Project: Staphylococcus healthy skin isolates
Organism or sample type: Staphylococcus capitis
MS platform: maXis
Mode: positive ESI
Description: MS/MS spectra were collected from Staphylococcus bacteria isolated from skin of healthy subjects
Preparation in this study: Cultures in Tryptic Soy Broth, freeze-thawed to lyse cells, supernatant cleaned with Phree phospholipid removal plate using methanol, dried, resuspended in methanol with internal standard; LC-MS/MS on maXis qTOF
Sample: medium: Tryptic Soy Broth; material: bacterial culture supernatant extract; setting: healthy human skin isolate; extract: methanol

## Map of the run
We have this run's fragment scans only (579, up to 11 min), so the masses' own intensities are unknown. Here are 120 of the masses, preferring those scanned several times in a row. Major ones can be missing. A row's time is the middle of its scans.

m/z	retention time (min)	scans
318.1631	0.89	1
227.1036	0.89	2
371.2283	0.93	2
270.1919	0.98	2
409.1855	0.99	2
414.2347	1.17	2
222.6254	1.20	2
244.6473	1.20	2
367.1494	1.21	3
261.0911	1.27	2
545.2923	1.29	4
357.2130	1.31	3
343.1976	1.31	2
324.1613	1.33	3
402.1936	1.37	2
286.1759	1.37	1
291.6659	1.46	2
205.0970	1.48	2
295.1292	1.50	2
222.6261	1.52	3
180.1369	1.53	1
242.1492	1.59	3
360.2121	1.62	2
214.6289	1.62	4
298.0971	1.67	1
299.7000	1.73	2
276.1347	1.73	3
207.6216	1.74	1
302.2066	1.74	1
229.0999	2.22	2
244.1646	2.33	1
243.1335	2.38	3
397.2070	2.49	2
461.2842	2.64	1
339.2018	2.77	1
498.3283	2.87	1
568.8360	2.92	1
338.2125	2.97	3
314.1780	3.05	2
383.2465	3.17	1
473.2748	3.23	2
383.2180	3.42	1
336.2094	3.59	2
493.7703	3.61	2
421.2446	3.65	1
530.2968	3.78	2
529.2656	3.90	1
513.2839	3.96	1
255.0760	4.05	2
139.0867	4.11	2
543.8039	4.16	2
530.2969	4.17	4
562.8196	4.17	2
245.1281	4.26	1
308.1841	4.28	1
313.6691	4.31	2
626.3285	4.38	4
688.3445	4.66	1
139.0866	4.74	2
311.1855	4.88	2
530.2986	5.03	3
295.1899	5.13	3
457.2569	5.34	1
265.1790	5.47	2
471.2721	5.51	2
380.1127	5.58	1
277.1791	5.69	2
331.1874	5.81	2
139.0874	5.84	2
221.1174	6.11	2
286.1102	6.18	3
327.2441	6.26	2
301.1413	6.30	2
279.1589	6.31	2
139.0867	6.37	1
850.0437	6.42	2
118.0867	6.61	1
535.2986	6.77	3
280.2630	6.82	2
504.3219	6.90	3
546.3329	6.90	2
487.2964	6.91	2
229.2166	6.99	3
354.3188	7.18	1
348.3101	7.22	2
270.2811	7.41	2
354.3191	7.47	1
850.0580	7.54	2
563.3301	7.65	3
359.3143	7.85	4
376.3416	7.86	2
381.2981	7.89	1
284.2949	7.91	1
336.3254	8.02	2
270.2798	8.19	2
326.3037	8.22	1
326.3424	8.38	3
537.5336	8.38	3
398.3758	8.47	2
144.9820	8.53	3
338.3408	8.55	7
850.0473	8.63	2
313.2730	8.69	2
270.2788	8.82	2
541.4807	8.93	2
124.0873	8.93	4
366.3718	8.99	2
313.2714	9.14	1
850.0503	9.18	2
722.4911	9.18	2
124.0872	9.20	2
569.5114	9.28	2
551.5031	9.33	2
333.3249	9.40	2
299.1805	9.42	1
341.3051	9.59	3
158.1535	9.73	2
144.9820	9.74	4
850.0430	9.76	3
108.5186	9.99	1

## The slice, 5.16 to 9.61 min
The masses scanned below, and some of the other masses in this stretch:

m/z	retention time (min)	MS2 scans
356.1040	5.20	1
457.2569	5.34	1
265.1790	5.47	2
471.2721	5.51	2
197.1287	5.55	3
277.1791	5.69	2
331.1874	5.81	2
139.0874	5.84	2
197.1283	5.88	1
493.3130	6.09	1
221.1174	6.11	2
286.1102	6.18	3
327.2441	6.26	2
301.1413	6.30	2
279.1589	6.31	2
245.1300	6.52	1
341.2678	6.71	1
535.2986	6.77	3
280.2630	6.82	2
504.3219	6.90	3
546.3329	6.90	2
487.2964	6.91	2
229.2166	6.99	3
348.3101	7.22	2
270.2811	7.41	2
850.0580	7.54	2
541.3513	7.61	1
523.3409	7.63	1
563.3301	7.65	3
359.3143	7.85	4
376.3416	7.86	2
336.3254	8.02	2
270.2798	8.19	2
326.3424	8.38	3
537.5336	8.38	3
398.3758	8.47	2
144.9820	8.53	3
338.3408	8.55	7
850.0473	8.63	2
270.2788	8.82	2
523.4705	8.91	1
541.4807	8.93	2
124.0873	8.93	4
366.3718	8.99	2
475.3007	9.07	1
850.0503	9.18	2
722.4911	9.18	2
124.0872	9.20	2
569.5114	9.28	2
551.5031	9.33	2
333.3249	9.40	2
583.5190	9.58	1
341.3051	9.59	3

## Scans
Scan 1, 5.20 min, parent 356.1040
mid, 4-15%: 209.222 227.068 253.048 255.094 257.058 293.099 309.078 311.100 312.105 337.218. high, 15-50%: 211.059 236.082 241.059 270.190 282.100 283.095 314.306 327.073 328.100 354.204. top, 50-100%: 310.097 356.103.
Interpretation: Tentative composition C21H14N3O3+. A better scan would help confirm this.

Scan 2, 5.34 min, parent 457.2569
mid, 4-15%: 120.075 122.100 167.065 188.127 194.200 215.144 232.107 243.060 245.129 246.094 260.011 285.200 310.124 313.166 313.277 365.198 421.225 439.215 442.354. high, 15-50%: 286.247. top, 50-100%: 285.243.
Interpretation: Likely the lipid LPG 14:0 (C20H41O9P, [M+H]+).
Annotated peaks: m/z 313.277 C19H37O3+ (CH5O6P lost); m/z 285.243 C17H33O3+ (C3H9O6P lost); m/z 245.129 C12H22O3P+; m/z 243.060 C7H16O7P+; m/z 215.144 C15H19O+

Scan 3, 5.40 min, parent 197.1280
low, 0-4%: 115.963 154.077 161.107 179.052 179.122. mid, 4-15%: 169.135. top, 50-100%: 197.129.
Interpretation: Tentative composition C10H17N2O2+.
Annotated peaks: m/z 197.129 C10H17N2O2+ precursor; m/z 169.135 C9H17N2O+ (CO lost); m/z 161.107 C10H13N2+ (2 H2O lost)
Structure candidates for C10H16N2O2 [M+H]+, most likely first: 3-propan-2-yl-6-propan-2-ylidenepiperazine-2,5-dione, CC(C)=C1NC(=O)C(C(C)C)NC1=O 12%; not listed 88%

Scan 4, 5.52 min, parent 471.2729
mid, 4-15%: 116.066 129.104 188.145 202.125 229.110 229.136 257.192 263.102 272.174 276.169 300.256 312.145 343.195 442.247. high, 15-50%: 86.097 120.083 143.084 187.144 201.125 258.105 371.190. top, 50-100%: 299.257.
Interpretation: By mass alone: 129.104 C6H13N2O+, 86.097 C5H12N+. Often a marker: 86.097 (leucine or isoleucine immonium); isomers are possible.

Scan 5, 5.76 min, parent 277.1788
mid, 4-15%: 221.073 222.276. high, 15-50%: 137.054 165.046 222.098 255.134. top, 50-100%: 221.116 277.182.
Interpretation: Tentative composition C17H25O3+. A better scan would help confirm this.

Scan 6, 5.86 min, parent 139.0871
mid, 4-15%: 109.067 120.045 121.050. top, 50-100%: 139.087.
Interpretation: Ion formula C7H11N2O+; adduct and structure open. A better scan would help confirm this.

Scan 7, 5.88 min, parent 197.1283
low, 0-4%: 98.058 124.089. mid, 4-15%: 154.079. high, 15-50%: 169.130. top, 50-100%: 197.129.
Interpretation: Tentative composition C10H17N2O2+. A better scan would help confirm this.

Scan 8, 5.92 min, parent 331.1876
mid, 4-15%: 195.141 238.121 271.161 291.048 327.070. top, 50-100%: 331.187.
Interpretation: Tentative composition C18H28NaO4+. Another ion of the same compound would help confirm this.

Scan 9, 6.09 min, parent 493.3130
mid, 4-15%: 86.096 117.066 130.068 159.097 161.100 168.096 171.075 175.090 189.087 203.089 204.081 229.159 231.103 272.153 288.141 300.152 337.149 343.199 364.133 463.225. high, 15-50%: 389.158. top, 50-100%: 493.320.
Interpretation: By mass alone: 86.096 C5H12N+. Often a marker: 86.096 (leucine or isoleucine immonium); isomers are possible.

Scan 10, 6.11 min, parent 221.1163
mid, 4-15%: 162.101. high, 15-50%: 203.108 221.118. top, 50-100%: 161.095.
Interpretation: Ion formula C13H17O3+; adduct and structure open. A better scan would help confirm this.
Annotated peaks: m/z 221.118 C13H17O3+ precursor; m/z 203.108 C13H15O2+ (H2O lost); m/z 161.095 C11H13O+ (C2H4O2 lost)

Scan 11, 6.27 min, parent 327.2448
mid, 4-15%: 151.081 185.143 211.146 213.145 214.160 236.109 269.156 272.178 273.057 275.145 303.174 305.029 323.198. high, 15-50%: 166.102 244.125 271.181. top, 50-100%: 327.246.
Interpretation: Tentative composition C21H31N2O+. A better scan would help confirm this.

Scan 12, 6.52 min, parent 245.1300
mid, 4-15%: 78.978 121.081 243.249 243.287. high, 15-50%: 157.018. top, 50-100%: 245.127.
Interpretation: Tentative composition C14H17N2O2+. A better scan would help confirm this.

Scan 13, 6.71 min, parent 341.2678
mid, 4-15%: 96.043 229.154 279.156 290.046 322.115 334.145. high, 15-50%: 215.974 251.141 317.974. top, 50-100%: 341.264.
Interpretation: Tentative composition C20H37O4+. Another ion of the same compound would help confirm this.

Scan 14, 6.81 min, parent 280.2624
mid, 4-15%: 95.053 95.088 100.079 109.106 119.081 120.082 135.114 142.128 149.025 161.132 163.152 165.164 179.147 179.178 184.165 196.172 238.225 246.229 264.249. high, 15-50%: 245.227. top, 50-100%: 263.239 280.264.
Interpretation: Tentative composition C18H34NO+.
Annotated peaks: m/z 280.264 C18H34NO+ precursor; m/z 263.239 C18H31O+ (NH3 lost); m/z 245.227 C18H29+ (H2O + NH3 lost); m/z 196.172 C12H22NO+ (C6H12 lost); m/z 179.178 C13H23+ (C5H11NO lost); m/z 165.164 C12H21+ (C6H13NO lost); m/z 120.082 C8H10N+

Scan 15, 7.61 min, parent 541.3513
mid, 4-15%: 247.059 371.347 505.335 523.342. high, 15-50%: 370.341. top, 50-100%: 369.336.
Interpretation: A weak lead: LPG 20:0, C26H53O9P, [M+H]+.
Annotated peaks: m/z 523.342 C26H52O8P+ (H2O lost); m/z 369.336 C23H45O3+ (C3H9O6P lost)

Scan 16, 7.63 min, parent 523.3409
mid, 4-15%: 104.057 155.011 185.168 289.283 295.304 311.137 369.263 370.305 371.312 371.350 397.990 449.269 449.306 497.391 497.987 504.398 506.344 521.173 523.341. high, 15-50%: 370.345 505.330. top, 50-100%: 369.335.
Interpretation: Elutes with scan 15, and together they fit one molecule, C26H53O9P, as [M+H]+ there and [M+H-H2O]+ here. That would make the ion C26H52O8P+.
Annotated peaks: m/z 523.341 C26H52O8P+ precursor; m/z 505.330 C26H50O7P+ (H2O lost); m/z 449.269 C22H42O7P+ (C4H10O lost); m/z 371.312 C22H43O4+ (C4H9O4P lost); m/z 369.335 C23H45O3+ (C3H7O5P lost); m/z 369.263 C21H37O5+; m/z 155.011 C3H8O5P+

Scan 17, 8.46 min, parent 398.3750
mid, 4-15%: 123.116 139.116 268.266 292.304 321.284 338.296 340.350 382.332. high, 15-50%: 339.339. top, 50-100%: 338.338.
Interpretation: Candidate ion formulas, none certain: C23H48N3O2+, score 0.08.

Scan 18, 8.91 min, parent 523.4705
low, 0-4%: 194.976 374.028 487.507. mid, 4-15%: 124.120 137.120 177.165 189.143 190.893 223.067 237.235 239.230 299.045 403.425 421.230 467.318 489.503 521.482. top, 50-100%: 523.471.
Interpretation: Ion formula C33H63O4+; adduct and structure open. Another ion of the same compound would help confirm this.

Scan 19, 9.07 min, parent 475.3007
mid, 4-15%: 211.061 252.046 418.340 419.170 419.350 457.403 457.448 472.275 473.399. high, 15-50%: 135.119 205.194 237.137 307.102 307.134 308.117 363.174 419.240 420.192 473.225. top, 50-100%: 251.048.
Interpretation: Tentative composition C28H44O4P+. A better scan would help confirm this.

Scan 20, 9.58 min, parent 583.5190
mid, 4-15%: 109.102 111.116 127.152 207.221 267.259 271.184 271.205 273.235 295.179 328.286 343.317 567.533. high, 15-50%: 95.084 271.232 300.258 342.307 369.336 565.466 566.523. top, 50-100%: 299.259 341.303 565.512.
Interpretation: Neutral losses: H2O to 565.512. By mass alone: 111.116 C8H15+, 109.102 C8H13+. Candidate ion formulas, none certain: C36H72O3P+, score 0.13.

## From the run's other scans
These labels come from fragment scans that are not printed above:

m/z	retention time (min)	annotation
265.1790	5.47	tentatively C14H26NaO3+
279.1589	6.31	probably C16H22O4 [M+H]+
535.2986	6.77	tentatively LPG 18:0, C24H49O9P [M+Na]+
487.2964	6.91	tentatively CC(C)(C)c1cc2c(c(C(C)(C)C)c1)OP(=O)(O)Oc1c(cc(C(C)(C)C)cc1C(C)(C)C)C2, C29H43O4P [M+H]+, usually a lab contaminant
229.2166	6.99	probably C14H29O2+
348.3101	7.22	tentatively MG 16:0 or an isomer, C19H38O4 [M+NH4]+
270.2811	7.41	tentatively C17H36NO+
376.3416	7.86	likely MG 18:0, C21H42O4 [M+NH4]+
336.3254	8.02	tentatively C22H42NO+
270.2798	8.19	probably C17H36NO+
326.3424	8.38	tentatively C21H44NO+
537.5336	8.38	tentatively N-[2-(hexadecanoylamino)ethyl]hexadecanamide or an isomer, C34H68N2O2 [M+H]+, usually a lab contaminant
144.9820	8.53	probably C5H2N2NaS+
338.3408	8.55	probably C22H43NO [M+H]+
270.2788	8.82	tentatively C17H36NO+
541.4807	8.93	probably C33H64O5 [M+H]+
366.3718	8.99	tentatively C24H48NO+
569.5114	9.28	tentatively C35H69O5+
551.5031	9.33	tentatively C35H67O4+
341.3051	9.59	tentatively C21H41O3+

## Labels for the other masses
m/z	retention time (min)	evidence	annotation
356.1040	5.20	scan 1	tentatively C21H14N3O3+
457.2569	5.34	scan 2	likely LPG 14:0, C20H41O9P [M+H]+
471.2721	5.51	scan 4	unknown
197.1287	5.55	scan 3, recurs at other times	tentatively C10H17N2O2+ (perhaps background, or a peak's tail)
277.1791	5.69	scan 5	tentatively C17H25O3+
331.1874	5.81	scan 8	tentatively C18H28NaO4+
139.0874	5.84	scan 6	probably C7H11N2O+
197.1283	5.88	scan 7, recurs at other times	tentatively C10H17N2O2+ (perhaps background, or a peak's tail)
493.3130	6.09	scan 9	unknown
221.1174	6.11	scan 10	probably C13H17O3+
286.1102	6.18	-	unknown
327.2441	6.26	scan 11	tentatively C21H31N2O+
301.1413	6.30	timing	probably [M+Na]+ of the molecule that gives 279.1589 (C16H22O4)
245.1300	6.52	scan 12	tentatively C14H17N2O2+
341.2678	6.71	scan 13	tentatively C20H37O4+
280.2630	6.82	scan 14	tentatively C18H34NO+
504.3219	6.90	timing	probably [M+NH4]+ of the molecule that gives 487.2964 (C29H43O4P), usually a lab contaminant
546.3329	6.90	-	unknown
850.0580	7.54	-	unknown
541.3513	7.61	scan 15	tentatively LPG 20:0, C26H53O9P [M+H]+
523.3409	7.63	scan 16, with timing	probably [M+H-H2O]+ of the molecule that gives 541.3513 (tentatively LPG 20:0)
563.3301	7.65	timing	probably [M+Na]+ of the molecule that gives 541.3513 (tentatively LPG 20:0)
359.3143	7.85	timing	probably [M+H]+ of the molecule that gives 376.3416 (likely MG 18:0)
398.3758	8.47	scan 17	unknown
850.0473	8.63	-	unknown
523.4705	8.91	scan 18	probably C33H63O4+
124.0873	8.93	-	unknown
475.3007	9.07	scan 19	tentatively C28H44O4P+
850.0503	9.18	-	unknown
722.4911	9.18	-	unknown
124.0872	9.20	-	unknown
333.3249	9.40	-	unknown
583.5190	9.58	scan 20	unknown

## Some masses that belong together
- At 6.31 min, 2 masses probably come from one molecule, C16H22O4: 279.1589 [M+H]+ and 301.1413 [M+Na]+.
- At 6.91 min, 2 masses probably come from one molecule, tentatively CC(C)(C)c1cc2c(c(C(C)(C)C)c1)OP(=O)(O)Oc1c(cc(C(C)(C)C)cc1C(C)(C)C)C2 (C29H43O4P), usually a lab contaminant: 487.2964 [M+H]+ and 504.3219 [M+NH4]+.
- At 7.61 min, 3 masses probably come from one molecule, tentatively LPG 20:0 (C26H53O9P): 541.3513 [M+H]+, 563.3301 [M+Na]+ and 523.3409 [M+H-H2O]+.
- At 7.86 min, 2 masses probably come from one molecule, likely MG 18:0 (C21H42O4): 376.3416 [M+NH4]+ and 359.3143 [M+H]+.